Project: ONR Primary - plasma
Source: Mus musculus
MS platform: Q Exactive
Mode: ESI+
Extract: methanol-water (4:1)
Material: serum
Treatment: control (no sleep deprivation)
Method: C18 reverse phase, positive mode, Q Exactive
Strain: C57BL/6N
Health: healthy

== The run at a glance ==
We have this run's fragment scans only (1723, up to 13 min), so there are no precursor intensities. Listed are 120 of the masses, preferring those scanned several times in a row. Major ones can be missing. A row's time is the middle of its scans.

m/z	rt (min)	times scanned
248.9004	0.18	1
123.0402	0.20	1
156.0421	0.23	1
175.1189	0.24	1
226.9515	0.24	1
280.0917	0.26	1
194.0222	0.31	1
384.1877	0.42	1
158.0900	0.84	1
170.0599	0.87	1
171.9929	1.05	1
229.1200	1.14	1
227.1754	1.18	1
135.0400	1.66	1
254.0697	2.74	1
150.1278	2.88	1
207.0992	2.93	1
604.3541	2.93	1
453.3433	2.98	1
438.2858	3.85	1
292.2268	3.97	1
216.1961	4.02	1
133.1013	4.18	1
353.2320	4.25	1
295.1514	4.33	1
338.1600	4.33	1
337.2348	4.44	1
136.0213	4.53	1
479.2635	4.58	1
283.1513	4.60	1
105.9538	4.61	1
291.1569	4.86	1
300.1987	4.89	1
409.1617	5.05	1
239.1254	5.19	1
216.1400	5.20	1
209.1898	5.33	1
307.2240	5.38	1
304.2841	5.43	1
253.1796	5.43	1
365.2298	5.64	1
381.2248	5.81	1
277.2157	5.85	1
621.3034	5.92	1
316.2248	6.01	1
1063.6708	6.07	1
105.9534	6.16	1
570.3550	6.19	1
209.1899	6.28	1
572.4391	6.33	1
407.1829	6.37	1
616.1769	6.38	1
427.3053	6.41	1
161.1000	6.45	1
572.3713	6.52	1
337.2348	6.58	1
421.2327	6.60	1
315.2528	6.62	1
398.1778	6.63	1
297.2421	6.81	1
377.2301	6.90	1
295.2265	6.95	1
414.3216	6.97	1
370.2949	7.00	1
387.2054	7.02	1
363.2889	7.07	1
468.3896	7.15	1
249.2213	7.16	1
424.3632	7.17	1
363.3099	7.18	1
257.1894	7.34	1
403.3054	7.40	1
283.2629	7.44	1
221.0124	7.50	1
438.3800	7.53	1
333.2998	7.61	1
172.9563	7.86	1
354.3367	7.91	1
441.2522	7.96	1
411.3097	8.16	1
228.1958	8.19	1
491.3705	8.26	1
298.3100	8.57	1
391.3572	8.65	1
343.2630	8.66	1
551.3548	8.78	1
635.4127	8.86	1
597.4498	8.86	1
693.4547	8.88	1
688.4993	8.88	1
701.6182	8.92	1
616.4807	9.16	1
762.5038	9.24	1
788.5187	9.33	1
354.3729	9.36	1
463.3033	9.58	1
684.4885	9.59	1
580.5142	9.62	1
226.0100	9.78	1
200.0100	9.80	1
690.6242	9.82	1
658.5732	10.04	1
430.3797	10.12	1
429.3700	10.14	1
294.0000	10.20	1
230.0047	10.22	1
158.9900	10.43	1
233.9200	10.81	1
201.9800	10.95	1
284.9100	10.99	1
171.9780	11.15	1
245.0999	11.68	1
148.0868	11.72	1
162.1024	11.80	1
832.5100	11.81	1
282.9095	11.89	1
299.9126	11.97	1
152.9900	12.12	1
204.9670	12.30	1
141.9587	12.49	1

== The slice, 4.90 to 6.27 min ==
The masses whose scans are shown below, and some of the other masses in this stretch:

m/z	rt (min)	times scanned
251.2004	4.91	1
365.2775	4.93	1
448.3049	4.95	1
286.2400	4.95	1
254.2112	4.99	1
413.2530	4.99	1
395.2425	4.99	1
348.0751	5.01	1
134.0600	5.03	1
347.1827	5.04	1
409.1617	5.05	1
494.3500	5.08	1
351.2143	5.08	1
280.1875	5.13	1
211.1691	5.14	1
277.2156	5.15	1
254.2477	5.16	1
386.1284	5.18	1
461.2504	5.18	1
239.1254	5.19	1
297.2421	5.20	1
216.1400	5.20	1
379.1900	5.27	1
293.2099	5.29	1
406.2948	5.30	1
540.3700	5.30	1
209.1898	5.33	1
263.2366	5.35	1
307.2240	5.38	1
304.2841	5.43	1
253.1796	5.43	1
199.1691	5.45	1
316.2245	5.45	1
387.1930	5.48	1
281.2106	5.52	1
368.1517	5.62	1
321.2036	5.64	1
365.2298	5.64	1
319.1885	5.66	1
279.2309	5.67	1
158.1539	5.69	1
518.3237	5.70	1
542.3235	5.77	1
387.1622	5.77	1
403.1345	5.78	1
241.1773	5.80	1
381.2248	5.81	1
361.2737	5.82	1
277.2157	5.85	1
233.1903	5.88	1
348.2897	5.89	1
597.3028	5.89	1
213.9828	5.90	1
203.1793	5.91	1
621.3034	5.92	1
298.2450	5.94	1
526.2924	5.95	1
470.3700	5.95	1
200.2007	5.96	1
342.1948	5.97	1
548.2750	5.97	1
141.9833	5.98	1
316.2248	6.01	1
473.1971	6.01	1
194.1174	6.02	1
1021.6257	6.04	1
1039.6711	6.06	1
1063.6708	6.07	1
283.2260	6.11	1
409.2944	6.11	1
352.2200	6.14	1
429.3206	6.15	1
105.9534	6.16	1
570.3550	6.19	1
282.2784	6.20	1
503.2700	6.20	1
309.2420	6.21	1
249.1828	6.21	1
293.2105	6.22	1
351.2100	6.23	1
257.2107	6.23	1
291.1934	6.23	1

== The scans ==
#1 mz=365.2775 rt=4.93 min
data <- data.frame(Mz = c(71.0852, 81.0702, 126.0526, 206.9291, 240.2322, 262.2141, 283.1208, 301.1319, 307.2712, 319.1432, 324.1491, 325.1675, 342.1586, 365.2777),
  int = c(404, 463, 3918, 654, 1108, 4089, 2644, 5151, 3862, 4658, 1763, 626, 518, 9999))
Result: Ion formula probably C19H38N2NaO3+.

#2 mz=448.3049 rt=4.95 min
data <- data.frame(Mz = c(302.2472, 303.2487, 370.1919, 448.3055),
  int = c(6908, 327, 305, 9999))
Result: Ion formula probably C26H42NO5+. This scan alone may not settle the call.
Peak assignments: 302.2472: C20H32NO+ loss of C6H10O4; 448.3055: C26H42NO5+ (precursor)

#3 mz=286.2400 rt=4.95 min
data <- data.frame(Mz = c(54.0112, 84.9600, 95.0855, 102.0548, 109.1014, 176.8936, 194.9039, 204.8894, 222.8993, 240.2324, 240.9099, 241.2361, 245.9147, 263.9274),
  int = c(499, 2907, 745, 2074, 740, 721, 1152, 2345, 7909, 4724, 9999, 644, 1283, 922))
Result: Unassigned.

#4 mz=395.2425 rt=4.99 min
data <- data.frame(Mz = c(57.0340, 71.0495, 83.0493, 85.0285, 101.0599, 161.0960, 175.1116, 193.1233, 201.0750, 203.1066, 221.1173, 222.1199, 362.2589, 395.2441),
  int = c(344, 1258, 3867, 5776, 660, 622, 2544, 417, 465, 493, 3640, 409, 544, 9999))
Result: Ion formula probably C22H35O6+. This ion alone may not settle the call.
Peak assignments: 57.0340: C3H5O+; 71.0495: C4H7O+; 83.0493: C5H7O+; 85.0285: C4H5O2+; 101.0599: C5H9O2+; 161.0960: C11H13O+; 175.1116: C12H15O+; 193.1233: C12H17O2+; 201.0750: C9H13O5+ loss of C13H22O; 203.1066: C13H15O2+ loss of C9H20O4; 221.1173: C13H17O3+ loss of C9H18O3; 395.2441: C22H35O6+ (precursor)

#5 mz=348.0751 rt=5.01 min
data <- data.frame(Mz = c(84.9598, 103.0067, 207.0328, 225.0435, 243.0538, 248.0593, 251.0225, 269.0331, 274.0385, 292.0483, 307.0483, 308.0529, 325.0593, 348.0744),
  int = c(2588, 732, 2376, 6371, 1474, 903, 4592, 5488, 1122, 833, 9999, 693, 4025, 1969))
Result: Likely metal adduct ion.

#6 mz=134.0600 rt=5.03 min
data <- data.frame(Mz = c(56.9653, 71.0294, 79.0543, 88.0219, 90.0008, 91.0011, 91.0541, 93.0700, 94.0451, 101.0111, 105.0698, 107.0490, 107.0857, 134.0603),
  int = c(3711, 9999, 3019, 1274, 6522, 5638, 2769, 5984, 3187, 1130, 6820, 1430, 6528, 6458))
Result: Ion formula probably C8H8NO+. Much of the strong signal is not assigned to this ion.

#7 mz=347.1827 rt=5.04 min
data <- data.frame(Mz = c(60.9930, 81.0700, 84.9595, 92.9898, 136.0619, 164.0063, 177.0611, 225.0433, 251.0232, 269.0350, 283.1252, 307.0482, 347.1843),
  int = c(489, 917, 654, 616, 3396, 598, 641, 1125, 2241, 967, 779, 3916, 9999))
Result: Ion formula probably C18H28NaO5+. This ion alone may not settle the call.

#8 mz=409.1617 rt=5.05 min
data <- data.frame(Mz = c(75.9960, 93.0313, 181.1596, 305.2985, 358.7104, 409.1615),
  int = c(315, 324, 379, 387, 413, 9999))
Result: Ion formula probably C22H26NaO6+.

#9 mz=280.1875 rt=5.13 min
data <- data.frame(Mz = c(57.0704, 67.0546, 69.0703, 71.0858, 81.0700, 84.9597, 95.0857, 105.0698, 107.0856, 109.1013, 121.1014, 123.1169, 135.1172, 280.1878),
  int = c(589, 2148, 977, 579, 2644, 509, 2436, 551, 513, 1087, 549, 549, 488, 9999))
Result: Ion formula probably C14H27NNaO3+. This ion alone may not settle the call.
Peak assignments: 57.0704: C4H9+; 67.0546: C5H7+; 69.0703: C5H9+; 71.0858: C5H11+; 81.0700: C6H9+ loss of C8H18NNaO3; 95.0857: C7H11+ loss of C7H16NNaO3; 105.0698: C8H9+; 107.0856: C8H11+; 109.1013: C8H13+ loss of C6H14NNaO3; 121.1014: C9H13+; 123.1169: C9H15+ loss of C5H12NNaO3; 135.1172: C10H15+; 280.1878: C14H27NNaO3+ (precursor)

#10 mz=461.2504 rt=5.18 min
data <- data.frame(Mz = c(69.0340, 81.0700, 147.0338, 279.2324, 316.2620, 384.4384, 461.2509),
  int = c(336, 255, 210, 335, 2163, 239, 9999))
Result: Ion formula probably C24H38NaO7+. This ion alone may not settle the call.
Peak assignments: 69.0340: C4H5O+; 81.0700: C6H9+; 279.2324: C18H31O2+ loss of C6H7NaO5; 461.2509: C24H38NaO7+ (precursor)

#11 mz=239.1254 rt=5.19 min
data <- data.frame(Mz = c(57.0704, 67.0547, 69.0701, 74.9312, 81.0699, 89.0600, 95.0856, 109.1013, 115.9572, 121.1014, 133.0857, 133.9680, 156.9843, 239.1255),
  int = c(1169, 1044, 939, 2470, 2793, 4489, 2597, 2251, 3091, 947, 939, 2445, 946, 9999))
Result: Ion formula probably C11H20NaO4+.
Peak assignments: 57.0704: C4H9+ loss of C7H11NaO4; 67.0547: C5H7+ loss of C6H13NaO4; 69.0701: C5H9+ loss of C6H11NaO4; 81.0699: C6H9+ loss of C5H11NaO4; 89.0600: C4H9O2+ loss of C7H11NaO2; 95.0856: C7H11+ loss of C4H9NaO4; 109.1013: C8H13+ loss of C3H7NaO4; 121.1014: C9H13+; 133.0857: C6H13O3+ loss of C5H7NaO; 239.1255: C11H20NaO4+ (precursor)
Ranked candidates for C11H20O4 [M+Na]+: Undecanedioic acid, O=C(O)CCCCCCCCCC(=O)O (0.23); none of these (0.77)

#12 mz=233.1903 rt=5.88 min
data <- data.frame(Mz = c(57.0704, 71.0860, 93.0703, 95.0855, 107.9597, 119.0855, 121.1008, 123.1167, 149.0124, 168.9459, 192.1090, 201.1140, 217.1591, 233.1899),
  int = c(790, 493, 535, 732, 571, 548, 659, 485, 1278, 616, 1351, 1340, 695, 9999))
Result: Ion formula probably C16H25O+. This scan alone may not settle the call.

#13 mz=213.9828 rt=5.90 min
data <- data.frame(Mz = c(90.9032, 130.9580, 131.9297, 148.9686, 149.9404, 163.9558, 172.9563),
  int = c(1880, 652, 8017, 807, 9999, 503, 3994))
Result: Likely inorganic or metal-containing ion.

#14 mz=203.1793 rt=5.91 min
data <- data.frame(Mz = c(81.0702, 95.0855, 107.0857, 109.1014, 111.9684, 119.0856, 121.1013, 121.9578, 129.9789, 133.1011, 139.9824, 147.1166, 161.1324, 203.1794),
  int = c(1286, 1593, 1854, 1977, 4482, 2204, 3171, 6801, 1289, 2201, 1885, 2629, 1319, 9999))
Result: Composition C15H23+; not identified further.
Peak assignments: 81.0702: C6H9+ loss of C9H14; 95.0855: C7H11+ loss of C8H12; 107.0857: C8H11+ loss of C7H12; 109.1014: C8H13+ loss of C7H10; 119.0856: C9H11+ loss of C6H12; 121.1013: C9H13+ loss of C6H10; 133.1011: C10H13+ loss of C5H10; 147.1166: C11H15+ loss of C4H8; 161.1324: C12H17+ loss of C3H6; 203.1794: C15H23+ (precursor)

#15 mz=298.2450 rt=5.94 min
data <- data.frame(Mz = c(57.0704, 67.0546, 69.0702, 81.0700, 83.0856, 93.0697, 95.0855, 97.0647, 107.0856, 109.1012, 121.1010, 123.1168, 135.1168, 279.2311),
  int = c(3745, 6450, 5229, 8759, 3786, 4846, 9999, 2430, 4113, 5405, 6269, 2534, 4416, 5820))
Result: Fragments with one fitting formula: 97.0647 C6H9O+, 95.0855 C7H11+, 93.0697 C7H9+, 83.0856 C6H11+, 81.0700 C6H9+, 69.0702 C5H9+, 67.0546 C5H7+, 57.0704 C4H9+.

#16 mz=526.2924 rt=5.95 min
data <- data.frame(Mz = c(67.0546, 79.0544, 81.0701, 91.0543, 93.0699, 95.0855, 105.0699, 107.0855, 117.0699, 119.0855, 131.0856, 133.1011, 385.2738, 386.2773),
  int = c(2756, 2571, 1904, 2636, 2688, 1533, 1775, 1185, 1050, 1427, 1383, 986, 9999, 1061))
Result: lysophosphatidylethanolamine; LPE 22:6; C27H44NO7P; [M+H]+. The chain is known only by its carbons and double bonds.
Peak assignments: 67.0546: C5H7+; 79.0544: C6H7+; 81.0701: C6H9+; 91.0543: C7H7+; 93.0699: C7H9+; 95.0855: C7H11+; 105.0699: C8H9+; 107.0855: C8H11+; 117.0699: C9H9+; 119.0855: C9H11+; 131.0856: C10H11+; 133.1011: C10H13+; 385.2738: C25H37O3+ loss of C2H8NO4P

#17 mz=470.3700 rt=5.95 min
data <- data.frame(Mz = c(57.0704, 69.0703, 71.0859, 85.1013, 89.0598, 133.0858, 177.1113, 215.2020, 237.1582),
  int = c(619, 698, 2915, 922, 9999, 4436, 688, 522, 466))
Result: [M+NH4]+ of C23H48O8; a weak lead is CCCCCCCCCOCCOCCOCCOCCOCCOCCOCCO or something close to it. Class: Organooxygen compounds.
Peak assignments: 57.0704: C4H9+; 69.0703: C5H9+; 71.0859: C5H11+; 85.1013: C6H13+; 89.0598: C4H9O2+; 133.0858: C6H13O3+; 177.1113: C8H17O4+
Ranked candidates for C23H48O8 [M+NH4]+: CCCCCCCCCOCCOCCOCCOCCOCCOCCOCCO (0.41); CCC(C)CCCCCOCCOCCOCCOCCOCCOCCOCCO (in silico) (0.03); CC(C)CCCCCCOCCOCCOCCOCCOCCOCCOCCO (in silico) (0.03); none of these (0.53)

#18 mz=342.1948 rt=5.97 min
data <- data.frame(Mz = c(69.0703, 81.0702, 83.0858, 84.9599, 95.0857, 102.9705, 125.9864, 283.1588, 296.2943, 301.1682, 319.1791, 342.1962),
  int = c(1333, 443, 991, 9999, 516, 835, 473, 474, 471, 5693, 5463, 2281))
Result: Fragments with one fitting formula: 95.0857 C7H11+, 83.0858 C6H11+, 69.0703 C5H9+.

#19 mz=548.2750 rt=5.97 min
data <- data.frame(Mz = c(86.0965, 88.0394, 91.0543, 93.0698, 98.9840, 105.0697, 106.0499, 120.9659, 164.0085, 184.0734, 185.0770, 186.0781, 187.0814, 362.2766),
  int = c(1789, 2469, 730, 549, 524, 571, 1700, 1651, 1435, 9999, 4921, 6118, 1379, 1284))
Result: Comes out with scan 16, and the two masses fit one molecule, C27H44NO7P, as [M+H]+ there and [M+Na]+ here. So this ion is probably C27H44NNaO7P+.
Peak assignments: 86.0965: C5H12N+; 88.0394: C3H6NO2+; 91.0543: C7H7+; 93.0698: C7H9+; 105.0697: C8H9+; 106.0499: C3H8NO3+; 164.0085: C2H8NNaO4P+

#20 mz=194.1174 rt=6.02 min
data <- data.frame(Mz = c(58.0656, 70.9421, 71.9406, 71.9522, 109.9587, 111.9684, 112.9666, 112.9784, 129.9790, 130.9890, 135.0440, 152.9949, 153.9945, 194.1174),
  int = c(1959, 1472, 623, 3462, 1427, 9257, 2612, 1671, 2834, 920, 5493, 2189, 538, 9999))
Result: C11H16NO2+; most likely C11H16NO2 as [M]+. No structure assigned. Much of the strong signal is not assigned to this ion.

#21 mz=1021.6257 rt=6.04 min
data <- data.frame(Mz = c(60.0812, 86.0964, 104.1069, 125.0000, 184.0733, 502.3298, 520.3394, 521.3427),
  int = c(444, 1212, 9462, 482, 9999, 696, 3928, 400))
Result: Fragments with one fitting formula: 104.1069 C5H14NO+, 86.0964 C5H12N+.

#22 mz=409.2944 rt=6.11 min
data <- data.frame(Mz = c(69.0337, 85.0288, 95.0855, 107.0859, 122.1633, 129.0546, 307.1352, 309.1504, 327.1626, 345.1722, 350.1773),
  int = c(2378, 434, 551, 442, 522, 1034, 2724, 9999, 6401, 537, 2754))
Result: Ion formula probably C24H41O5+. This ion alone may not settle the call. Much of the strong signal is not assigned to this ion.

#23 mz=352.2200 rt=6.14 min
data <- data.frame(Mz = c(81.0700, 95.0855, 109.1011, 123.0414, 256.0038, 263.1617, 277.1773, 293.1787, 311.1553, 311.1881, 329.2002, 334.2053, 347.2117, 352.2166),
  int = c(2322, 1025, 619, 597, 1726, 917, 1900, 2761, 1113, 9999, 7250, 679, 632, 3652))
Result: Ion formula probably C16H31N3NaO4+. This spectrum alone may not be enough to confirm it. Much of the strong signal is not assigned to this ion.

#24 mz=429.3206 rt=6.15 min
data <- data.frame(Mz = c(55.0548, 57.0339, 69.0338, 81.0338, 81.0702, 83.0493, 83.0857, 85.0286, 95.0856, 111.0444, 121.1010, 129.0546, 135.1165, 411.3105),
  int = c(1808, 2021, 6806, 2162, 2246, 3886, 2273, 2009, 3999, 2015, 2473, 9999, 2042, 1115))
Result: [M+H]+ of C24H44O6; a weak lead is Sorbitan monooleate, CCCCCCCCC=CCCCCCCCC(=O)OCC(O)C1OCC(O)C1O or something close to it. Class: Fatty Acyls.
Peak assignments: 55.0548: C4H7+; 57.0339: C3H5O+; 69.0338: C4H5O+; 81.0338: C5H5O+; 81.0702: C6H9+; 83.0493: C5H7O+; 83.0857: C6H11+; 85.0286: C4H5O2+; 95.0856: C7H11+; 111.0444: C6H7O2+; 121.1010: C9H13+; 129.0546: C6H9O3+; 135.1165: C10H15+; 411.3105: C24H43O5+ loss of H2O
Ranked candidates for C24H44O6 [M+H]+: Sorbitan monooleate, CCCCCCCCC=CCCCCCCCC(=O)OCC(O)C1OCC(O)C1O (0.38); CCCCCCCCC=CCCCCCCCC(=O)OC(CO)C1OCC(O)C1O (0.05); none of these (0.57)

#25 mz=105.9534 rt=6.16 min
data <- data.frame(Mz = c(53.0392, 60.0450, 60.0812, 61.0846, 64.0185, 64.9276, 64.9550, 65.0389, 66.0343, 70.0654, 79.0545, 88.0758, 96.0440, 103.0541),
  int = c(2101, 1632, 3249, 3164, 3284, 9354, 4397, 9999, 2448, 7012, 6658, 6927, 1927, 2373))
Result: Not annotated.

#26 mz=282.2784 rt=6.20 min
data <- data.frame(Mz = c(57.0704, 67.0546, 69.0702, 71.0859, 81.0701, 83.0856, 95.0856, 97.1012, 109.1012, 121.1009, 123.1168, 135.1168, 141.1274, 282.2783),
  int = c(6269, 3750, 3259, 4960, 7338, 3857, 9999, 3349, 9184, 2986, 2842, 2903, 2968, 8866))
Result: [M+NH4]+ of C18H32O; a weak lead is octadeca-9,12-dien-2-one, CCCCCC=CCC=CCCCCCCC(C)=O or something close to it.
Peak assignments: 57.0704: C4H9+; 67.0546: C5H7+; 69.0702: C5H9+; 71.0859: C5H11+; 81.0701: C6H9+; 83.0856: C6H11+ loss of C12H25NO; 95.0856: C7H11+ loss of C11H25NO; 97.1012: C7H13+ loss of C11H23NO; 109.1012: C8H13+ loss of C10H23NO; 121.1009: C9H13+; 123.1168: C9H15+ loss of C9H21NO; 135.1168: C10H15+; 141.1274: C9H17O+ loss of C9H19N; 282.2783: C18H36NO+ (precursor)

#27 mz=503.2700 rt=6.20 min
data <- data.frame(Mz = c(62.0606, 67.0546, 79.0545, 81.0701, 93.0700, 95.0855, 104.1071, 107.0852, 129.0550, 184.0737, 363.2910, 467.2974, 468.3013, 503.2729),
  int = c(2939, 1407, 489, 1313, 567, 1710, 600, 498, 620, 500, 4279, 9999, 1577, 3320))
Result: Fragments with one fitting formula: 129.0550 C6H9O3+, 104.1071 C5H14NO+, 95.0855 C7H11+, 93.0700 C7H9+, 81.0701 C6H9+, 67.0546 C5H7+, 62.0606 C2H8NO+.

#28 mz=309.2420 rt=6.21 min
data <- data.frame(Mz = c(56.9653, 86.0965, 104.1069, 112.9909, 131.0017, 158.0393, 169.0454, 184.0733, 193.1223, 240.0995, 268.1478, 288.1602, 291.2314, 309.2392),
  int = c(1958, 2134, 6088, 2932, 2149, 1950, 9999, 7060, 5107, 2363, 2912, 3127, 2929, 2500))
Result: Precursor loses H2O to 291.2314. Fragments with one fitting formula: 104.1069 C5H14NO+, 86.0965 C5H12N+.

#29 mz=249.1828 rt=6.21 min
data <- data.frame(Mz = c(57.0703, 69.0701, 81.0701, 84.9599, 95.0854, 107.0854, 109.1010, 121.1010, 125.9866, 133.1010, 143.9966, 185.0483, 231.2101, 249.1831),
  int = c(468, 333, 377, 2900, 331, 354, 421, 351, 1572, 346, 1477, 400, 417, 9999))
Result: Ion formula probably C14H26NaO2+. This ion alone may not settle the call.

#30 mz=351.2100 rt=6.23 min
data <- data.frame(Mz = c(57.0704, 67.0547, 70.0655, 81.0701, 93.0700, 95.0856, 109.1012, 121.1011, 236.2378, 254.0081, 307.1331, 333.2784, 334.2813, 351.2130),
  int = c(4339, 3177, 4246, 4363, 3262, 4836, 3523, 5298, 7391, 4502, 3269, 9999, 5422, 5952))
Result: Fragments with one fitting formula: 121.1011 C9H13+, 109.1012 C8H13+, 95.0856 C7H11+, 93.0700 C7H9+, 81.0701 C6H9+, 70.0655 C4H8N+, 67.0547 C5H7+, 57.0704 C4H9+.

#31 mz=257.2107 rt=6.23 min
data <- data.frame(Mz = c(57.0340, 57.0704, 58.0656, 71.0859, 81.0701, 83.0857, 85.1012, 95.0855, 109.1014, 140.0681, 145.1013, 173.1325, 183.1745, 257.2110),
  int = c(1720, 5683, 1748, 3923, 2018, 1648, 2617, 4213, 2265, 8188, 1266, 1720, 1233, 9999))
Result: Tentatively the lipid MG 12:0 (C15H30O4, [M+H-H2O]+).
Peak assignments: 57.0340: C3H5O+; 57.0704: C4H9+; 71.0859: C5H11+ loss of C10H18O3; 81.0701: C6H9+ loss of C9H20O3; 83.0857: C6H11+ loss of C9H18O3; 85.1012: C6H13+ loss of C9H16O3; 95.0855: C7H11+ loss of C8H18O3; 109.1014: C8H13+ loss of C7H16O3; 173.1325: C13H17+; 183.1745: C12H23O+ loss of C3H6O2; 257.2110: C15H29O3+ (precursor)

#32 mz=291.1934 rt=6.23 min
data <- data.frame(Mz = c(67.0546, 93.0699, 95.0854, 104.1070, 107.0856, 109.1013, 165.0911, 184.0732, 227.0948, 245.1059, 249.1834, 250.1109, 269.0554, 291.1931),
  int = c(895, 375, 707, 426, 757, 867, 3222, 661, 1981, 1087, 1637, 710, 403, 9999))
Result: Precursor loses C2H2O to 249.1834. Fragments with one fitting formula: 109.1013 C8H13+, 107.0856 C8H11+, 104.1070 C5H14NO+, 95.0854 C7H11+, 93.0699 C7H9+, 67.0546 C5H7+.

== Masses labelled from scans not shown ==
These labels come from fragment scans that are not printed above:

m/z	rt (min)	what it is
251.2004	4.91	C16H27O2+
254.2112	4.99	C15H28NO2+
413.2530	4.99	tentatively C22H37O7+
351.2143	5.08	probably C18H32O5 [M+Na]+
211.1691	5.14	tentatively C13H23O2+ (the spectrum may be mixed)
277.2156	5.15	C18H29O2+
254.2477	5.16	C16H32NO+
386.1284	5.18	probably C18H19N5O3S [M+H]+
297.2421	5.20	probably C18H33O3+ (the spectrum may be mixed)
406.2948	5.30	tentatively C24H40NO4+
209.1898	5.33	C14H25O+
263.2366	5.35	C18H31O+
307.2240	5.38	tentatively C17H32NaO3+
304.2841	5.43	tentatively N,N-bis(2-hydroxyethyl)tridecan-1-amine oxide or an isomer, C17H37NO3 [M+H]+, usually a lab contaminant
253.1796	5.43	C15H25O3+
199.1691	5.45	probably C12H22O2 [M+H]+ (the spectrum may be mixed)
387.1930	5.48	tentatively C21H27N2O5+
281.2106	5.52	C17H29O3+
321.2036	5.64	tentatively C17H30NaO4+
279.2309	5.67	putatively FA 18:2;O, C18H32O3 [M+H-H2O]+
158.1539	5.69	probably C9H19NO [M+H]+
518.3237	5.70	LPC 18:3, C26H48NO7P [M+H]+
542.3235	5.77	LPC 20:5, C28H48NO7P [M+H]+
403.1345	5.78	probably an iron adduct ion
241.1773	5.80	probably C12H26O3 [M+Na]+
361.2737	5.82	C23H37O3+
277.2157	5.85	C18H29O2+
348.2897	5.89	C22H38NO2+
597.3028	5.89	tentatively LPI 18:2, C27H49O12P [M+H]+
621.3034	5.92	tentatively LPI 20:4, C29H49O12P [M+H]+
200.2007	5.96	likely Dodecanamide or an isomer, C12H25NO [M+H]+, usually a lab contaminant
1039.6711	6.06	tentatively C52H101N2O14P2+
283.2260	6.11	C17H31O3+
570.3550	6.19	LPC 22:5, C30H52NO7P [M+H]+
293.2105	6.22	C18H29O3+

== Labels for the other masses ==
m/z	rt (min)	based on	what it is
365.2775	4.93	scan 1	tentatively C19H38N2NaO3+
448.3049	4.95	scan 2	tentatively C26H42NO5+
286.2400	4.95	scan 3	no label
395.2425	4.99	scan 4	tentatively C22H35O6+
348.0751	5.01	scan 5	probably a metal adduct ion
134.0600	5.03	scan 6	tentatively C8H8NO+ (the spectrum may be mixed)
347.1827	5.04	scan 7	tentatively C18H28NaO5+
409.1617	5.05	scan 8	tentatively C22H26NaO6+
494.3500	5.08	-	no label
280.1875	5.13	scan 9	tentatively C14H27NNaO3+
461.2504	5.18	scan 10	tentatively C24H38NaO7+
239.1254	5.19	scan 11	tentatively C11H20NaO4+
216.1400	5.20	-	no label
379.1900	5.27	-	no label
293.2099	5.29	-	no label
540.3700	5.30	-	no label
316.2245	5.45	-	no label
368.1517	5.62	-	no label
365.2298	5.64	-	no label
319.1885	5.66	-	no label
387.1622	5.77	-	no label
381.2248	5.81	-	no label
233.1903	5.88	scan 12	tentatively C16H25O+
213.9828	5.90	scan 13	probably an inorganic or metal-containing ion
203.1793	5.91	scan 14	C15H23+
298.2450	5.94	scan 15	no label
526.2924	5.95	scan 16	LPE 22:6, C27H44NO7P [M+H]+
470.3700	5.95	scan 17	tentatively CCCCCCCCCOCCOCCOCCOCCOCCOCCOCCO or an isomer, C23H48O8 [M+NH4]+, usually a lab contaminant
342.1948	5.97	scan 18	no label
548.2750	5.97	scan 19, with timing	probably [M+Na]+ of the molecule that gives 526.2924 (LPE 22:6)
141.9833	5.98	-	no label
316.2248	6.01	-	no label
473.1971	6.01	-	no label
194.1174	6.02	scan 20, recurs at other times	probably C11H16NO2 [M]+ (the spectrum may be mixed) (perhaps background, or a peak's tail)
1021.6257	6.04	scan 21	no label
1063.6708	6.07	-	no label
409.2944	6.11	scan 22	tentatively C24H41O5+ (the spectrum may be mixed)
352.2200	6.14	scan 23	tentatively C16H31N3NaO4+ (the spectrum may be mixed)
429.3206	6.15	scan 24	tentatively Sorbitan monooleate or an isomer, C24H44O6 [M+H]+, usually a lab contaminant
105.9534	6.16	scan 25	no label
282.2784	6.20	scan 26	tentatively octadeca-9,12-dien-2-one or an isomer, C18H32O [M+NH4]+
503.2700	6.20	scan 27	no label
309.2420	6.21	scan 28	no label
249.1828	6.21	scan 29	tentatively C14H26NaO2+
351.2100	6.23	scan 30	no label
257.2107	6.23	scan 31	tentatively MG 12:0, C15H30O4 [M+H-H2O]+
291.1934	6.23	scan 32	no label

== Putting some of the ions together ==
- At 5.95 min, 2 masses probably come from one molecule, LPE 22:6 (C27H44NO7P): 526.2924 [M+H]+ and 548.2750 [M+Na]+.